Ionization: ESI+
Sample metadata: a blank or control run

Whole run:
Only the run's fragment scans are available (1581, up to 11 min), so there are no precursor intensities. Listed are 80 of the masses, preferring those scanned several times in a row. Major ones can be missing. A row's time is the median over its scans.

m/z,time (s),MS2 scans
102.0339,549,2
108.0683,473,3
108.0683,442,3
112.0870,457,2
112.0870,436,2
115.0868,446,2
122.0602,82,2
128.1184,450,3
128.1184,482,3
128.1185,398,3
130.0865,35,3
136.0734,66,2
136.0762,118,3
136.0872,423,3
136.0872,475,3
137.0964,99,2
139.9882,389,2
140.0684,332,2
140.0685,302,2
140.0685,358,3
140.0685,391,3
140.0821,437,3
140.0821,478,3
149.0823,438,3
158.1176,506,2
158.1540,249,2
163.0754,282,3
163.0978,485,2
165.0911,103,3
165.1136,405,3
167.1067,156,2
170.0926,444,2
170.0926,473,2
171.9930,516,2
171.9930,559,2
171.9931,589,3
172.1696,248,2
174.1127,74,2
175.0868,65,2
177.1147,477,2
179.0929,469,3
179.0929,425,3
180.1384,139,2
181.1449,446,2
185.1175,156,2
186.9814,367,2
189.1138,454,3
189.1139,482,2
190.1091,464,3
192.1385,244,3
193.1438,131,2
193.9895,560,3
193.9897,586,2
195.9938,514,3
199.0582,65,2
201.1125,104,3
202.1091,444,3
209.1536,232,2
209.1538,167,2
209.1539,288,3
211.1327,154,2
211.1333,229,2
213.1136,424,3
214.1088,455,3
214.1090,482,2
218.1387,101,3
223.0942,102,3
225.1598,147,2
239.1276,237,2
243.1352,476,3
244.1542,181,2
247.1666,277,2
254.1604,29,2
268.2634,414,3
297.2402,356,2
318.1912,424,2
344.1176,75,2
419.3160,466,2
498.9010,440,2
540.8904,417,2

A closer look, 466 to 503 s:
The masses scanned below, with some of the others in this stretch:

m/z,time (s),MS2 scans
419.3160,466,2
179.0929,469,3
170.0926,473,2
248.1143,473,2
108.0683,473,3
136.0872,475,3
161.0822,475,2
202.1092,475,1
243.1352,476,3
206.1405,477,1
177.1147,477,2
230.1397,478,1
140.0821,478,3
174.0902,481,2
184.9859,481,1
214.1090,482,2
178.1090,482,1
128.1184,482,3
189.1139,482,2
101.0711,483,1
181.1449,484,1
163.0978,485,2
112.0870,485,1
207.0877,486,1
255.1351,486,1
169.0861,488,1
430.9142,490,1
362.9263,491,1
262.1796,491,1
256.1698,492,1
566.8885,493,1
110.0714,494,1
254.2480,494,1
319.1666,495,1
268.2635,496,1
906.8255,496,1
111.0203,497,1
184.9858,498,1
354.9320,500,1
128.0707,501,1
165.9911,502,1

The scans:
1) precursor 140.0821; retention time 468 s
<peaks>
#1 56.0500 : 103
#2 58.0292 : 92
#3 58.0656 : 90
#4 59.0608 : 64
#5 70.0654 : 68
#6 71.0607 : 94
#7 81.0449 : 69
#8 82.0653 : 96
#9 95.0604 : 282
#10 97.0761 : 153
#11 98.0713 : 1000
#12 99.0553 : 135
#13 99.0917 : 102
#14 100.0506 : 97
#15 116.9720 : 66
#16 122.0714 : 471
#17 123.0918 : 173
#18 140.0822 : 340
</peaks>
C6H10N3O+; most likely C6H9N3O as [M+H]+. No structure assigned.
Annotated peaks:
140.0822 C6H10N3O+ (precursor)
122.0714 C6H8N3+ loss of H2O
100.0506 C3H6N3O+ loss of C3H4
99.0553 C4H7N2O+ loss of C2H3N
98.0713 C4H8N3+ loss of C2H2O
97.0761 C5H9N2+ loss of HNCO
95.0604 C5H7N2+ loss of CH3NO
82.0653 C5H8N+ loss of CH2N2O
81.0449 C4H5N2+ loss of C2H5NO
71.0607 C3H7N2+ loss of C3H3NO
70.0654 C4H8N+ loss of C2H2N2O
59.0608 C2H7N2+ loss of C4H3NO
58.0656 C3H8N+ loss of C3H2N2O
58.0292 C2H4NO+ loss of C4H6N2
56.0500 C3H6N+ loss of C3H4N2O

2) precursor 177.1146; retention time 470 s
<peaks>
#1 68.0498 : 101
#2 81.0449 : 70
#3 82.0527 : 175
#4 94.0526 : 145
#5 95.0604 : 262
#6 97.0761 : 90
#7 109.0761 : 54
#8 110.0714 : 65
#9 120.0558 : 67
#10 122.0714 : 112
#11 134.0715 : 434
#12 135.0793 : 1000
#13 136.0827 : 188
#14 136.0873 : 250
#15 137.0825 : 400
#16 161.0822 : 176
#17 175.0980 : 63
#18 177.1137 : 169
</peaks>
By mass alone: 161.0822 C8H9N4+, 137.0825 C6H9N4+, 136.0873 C7H10N3+, 134.0715 C7H8N3+, 122.0714 C6H8N3+, 120.0558 C6H6N3+, 110.0714 C5H8N3+, 109.0761 C6H9N2+, 97.0761 C5H9N2+, 95.0604 C5H7N2+, 81.0449 C4H5N2+, 68.0498 C4H6N+.

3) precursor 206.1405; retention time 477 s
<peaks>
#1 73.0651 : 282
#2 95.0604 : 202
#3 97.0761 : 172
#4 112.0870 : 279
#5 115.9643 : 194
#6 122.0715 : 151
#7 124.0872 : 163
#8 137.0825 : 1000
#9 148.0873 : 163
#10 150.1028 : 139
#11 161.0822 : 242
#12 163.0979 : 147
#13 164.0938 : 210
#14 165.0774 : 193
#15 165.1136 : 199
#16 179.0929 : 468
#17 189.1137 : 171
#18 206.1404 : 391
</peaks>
Ion formula probably C10H16N5+.
Annotated peaks:
206.1404 C10H16N5+ (precursor)
189.1137 C10H13N4+ loss of NH3
165.1136 C8H13N4+ loss of C2H3N
164.0938 C7H10N5+ loss of C3H6
163.0979 C8H11N4+ loss of C2H5N
161.0822 C8H9N4+ loss of C2H7N
150.1028 C8H12N3+ loss of C2H4N2
148.0873 C8H10N3+ loss of C2H6N2
137.0825 C6H9N4+ loss of C4H7N
124.0872 C6H10N3+ loss of C4H6N2
122.0715 C6H8N3+ loss of C4H8N2
112.0870 C5H10N3+ loss of C5H6N2
97.0761 C5H9N2+ loss of C5H7N3
95.0604 C5H7N2+ loss of C5H9N3

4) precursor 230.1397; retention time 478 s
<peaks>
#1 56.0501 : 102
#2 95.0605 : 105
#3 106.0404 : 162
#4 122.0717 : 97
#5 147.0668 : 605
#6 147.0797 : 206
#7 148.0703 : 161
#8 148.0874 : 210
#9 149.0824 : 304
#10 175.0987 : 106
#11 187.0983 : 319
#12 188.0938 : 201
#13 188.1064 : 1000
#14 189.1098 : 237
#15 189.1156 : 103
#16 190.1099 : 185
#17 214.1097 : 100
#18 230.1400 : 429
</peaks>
Ion formula probably C12H16N5+. This ion alone may not settle the call.
Annotated peaks:
230.1400 C12H16N5+ (precursor)
214.1097 C11H12N5+ loss of CH4
188.1064 C10H12N4+•
188.0938 C9H10N5+ loss of C3H6
187.0983 C10H11N4+ loss of C2H5N
175.0987 C9H11N4+ loss of C3H5N
149.0824 C7H9N4+ loss of C5H7N
148.0874 C8H10N3+ loss of C4H6N2
147.0797 C8H9N3+•
147.0668 C7H7N4+ loss of C5H9N
122.0717 C6H8N3+ loss of C6H8N2
106.0404 C5H4N3+ loss of C7H12N2
95.0605 C5H7N2+ loss of C7H9N3
56.0501 C3H6N+ loss of C9H10N4

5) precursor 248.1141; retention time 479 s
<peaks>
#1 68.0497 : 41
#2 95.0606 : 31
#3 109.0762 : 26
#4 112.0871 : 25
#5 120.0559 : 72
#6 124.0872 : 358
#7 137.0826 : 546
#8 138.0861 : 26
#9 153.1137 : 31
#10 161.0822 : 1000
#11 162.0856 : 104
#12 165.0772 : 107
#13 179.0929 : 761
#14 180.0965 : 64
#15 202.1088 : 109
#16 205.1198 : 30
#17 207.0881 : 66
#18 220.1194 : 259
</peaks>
Ion formula probably C11H14N5O2+.
Annotated peaks:
220.1194 C10H14N5O+ loss of CO
207.0881 C9H11N4O2+ loss of C2H3N
202.1088 C10H12N5+ loss of CH2O2
179.0929 C8H11N4O+ loss of C3H3NO
165.0772 C7H9N4O+ loss of C4H5NO
161.0822 C8H9N4+ loss of C3H5NO2
137.0826 C6H9N4+ loss of C5H5NO2
124.0872 C6H10N3+ loss of C5H4N2O2
120.0559 C6H6N3+ loss of C5H8N2O2
68.0497 C4H6N+ loss of C7H8N4O2

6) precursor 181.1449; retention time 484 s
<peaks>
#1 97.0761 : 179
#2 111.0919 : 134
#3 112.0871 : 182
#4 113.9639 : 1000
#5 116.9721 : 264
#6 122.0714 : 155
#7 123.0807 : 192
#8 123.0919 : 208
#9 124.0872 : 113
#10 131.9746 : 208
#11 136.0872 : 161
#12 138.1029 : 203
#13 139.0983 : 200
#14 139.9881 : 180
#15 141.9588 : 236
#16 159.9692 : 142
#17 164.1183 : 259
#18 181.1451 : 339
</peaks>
Ion formula C9H17N4+; adduct and structure open. This ion alone may not settle the call.

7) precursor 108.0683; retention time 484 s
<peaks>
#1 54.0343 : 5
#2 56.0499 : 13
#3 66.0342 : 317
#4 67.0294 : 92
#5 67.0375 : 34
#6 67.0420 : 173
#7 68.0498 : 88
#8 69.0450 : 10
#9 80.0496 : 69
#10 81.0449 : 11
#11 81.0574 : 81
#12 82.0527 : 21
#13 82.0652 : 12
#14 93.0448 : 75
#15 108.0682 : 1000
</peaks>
Mass differences fit HCN to 81.0574. By mass alone: 93.0448 C5H5N2+, 80.0496 C5H6N+, 68.0498 C4H6N+, 67.0294 C3H3N2+, 66.0342 C4H4N+.

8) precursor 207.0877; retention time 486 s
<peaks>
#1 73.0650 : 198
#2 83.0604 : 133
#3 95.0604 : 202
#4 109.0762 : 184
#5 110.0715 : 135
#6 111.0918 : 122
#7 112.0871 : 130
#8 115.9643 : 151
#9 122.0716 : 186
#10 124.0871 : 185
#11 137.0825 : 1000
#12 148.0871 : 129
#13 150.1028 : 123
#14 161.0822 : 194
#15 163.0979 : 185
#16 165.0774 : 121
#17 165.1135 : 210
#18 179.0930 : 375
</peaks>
Ion formula probably C9H11N4O2+.
Annotated peaks:
179.0930 C8H11N4O+ loss of CO
165.0774 C7H9N4O+ loss of C2H2O
163.0979 C8H11N4+ loss of CO2
161.0822 C8H9N4+ loss of CH2O2
148.0871 C8H10N3+ loss of CHNO2
137.0825 C6H9N4+ loss of C3H2O2
124.0871 C6H10N3+ loss of C3HNO2
122.0716 C6H8N3+ loss of C3H3NO2
111.0918 C6H11N2+ loss of C3N2O2
110.0715 C5H8N3+ loss of C4H3NO2
109.0762 C6H9N2+ loss of C3H2N2O2
95.0604 C5H7N2+ loss of C4H4N2O2
83.0604 C4H7N2+ loss of C5H4N2O2

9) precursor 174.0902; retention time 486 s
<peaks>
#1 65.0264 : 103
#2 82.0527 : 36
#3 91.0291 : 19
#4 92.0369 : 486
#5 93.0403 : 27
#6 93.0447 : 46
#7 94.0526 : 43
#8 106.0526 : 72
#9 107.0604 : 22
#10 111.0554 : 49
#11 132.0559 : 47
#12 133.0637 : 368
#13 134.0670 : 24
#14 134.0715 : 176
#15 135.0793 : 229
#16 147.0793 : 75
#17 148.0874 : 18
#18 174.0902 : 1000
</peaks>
Mass differences fit HCN to 147.0793. By mass alone: 134.0715 C7H8N3+, 132.0559 C7H6N3+.

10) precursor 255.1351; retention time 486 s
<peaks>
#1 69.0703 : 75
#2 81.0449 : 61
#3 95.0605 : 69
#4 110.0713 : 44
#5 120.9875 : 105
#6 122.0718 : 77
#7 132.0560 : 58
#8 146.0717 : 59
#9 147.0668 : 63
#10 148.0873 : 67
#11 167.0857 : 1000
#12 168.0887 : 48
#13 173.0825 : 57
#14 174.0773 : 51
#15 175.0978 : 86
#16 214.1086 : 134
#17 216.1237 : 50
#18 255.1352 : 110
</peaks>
Ion formula C13H15N6+; adduct and structure open. This ion alone may not settle the call. Some main peaks are unassigned, so the spectrum may be mixed.

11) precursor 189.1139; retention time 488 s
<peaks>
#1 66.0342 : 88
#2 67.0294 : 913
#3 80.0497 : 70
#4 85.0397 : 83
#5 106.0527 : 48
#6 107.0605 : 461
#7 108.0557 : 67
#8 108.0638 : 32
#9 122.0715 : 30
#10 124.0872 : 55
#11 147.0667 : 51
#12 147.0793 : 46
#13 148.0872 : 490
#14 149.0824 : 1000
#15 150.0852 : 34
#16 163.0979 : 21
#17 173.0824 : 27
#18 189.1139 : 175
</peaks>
Ion formula probably C10H13N4+. This ion alone may not settle the call.
Annotated peaks:
189.1139 C10H13N4+ (precursor)
149.0824 C7H9N4+ loss of C3H4
148.0872 C8H10N3+ loss of C2H3N
147.0667 C7H7N4+ loss of C3H6
124.0872 C6H10N3+ loss of C4H3N
108.0557 C5H6N3+ loss of C5H7N
107.0605 C6H7N2+ loss of C4H6N2
80.0497 C5H6N+ loss of C5H7N3
67.0294 C3H3N2+ loss of C7H10N2
66.0342 C4H4N+ loss of C6H9N3

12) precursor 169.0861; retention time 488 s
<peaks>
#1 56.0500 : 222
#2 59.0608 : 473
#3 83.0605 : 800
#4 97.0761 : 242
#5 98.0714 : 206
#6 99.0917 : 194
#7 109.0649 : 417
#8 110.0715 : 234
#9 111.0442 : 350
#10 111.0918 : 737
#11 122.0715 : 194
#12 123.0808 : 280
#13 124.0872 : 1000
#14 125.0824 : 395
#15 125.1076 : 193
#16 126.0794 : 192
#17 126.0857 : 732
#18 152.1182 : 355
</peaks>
Mass differences fit HNCO to 126.0794, CH2O2 to 123.0808, C2H4O2 to 109.0649. By mass alone: 124.0872 C6H10N3+, 123.0808 C8H11O+, 122.0715 C6H8N3+, 111.0918 C6H11N2+, 111.0442 C6H7O2+, 110.0715 C5H8N3+, 109.0649 C7H9O+, 99.0917 C5H11N2+, 98.0714 C4H8N3+, 97.0761 C5H9N2+, 59.0608 C2H7N2+. Often a marker: 110.0715 (histidine immonium); isomers are possible.

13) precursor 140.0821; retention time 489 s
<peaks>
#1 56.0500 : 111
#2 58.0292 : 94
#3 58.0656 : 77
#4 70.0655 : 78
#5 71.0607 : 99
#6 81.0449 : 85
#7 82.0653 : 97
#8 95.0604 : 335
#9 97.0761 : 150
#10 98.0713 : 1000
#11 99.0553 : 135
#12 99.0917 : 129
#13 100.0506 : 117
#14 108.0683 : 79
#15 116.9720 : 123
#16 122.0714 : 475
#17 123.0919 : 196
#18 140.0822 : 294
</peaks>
C6H10N3O+; most likely C6H9N3O as [M+H]+. No structure assigned.
Annotated peaks:
140.0822 C6H10N3O+ (precursor)
122.0714 C6H8N3+ loss of H2O
100.0506 C3H6N3O+ loss of C3H4
99.0553 C4H7N2O+ loss of C2H3N
98.0713 C4H8N3+ loss of C2H2O
97.0761 C5H9N2+ loss of HNCO
95.0604 C5H7N2+ loss of CH3NO
82.0653 C5H8N+ loss of CH2N2O
81.0449 C4H5N2+ loss of C2H5NO
71.0607 C3H7N2+ loss of C3H3NO
70.0655 C4H8N+ loss of C2H2N2O
58.0656 C3H8N+ loss of C3H2N2O
58.0292 C2H4NO+ loss of C4H6N2
56.0500 C3H6N+ loss of C3H4N2O

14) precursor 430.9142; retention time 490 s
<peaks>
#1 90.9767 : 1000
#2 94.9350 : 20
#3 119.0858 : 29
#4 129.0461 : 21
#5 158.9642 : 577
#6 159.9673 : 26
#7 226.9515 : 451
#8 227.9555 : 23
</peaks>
Likely salt cluster ion.

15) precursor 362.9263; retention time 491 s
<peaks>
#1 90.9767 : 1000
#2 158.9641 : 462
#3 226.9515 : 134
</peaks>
Likely salt cluster ion.

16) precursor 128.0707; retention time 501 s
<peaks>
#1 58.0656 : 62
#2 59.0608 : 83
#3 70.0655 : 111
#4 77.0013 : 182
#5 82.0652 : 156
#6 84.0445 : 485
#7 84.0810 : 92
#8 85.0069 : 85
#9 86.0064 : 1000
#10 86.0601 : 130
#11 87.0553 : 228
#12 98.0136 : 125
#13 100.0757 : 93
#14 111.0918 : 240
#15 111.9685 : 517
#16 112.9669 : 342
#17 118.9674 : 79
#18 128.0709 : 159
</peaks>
Ion formula probably C6H10NO2+. Some main peaks are unassigned, so the spectrum may be mixed.

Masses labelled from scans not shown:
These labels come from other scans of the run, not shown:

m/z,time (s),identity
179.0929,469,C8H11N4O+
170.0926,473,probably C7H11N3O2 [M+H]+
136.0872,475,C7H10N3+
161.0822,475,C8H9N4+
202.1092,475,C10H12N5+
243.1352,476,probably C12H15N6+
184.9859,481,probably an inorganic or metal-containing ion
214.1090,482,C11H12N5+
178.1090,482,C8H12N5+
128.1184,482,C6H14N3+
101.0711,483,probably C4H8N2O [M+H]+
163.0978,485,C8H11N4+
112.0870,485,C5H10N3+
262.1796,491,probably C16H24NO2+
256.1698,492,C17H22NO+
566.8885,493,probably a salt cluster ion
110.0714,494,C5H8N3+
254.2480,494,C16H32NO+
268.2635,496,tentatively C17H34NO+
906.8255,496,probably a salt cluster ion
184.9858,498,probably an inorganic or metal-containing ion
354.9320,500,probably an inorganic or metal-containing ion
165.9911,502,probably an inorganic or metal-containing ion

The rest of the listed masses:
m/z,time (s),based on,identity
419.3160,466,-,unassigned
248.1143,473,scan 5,tentatively C11H14N5O2+
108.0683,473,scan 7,unassigned
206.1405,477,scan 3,tentatively C10H16N5+
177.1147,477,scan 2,unassigned
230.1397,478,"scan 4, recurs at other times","tentatively C12H16N5+ (perhaps background, or a peak's tail)"
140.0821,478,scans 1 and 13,probably C6H9N3O [M+H]+
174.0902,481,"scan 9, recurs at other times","unassigned (perhaps background, or a peak's tail)"
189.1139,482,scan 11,tentatively C10H13N4+
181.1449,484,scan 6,probably C9H17N4+
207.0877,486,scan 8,tentatively C9H11N4O2+
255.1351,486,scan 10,probably C13H15N6+ (the spectrum may be mixed)
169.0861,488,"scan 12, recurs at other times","unassigned (perhaps background, or a peak's tail)"
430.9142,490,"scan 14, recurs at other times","probably a salt cluster ion (perhaps background, or a peak's tail)"
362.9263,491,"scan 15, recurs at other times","probably a salt cluster ion (perhaps background, or a peak's tail)"
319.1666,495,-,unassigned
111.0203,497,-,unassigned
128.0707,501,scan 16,tentatively C6H10NO2+ (the spectrum may be mixed)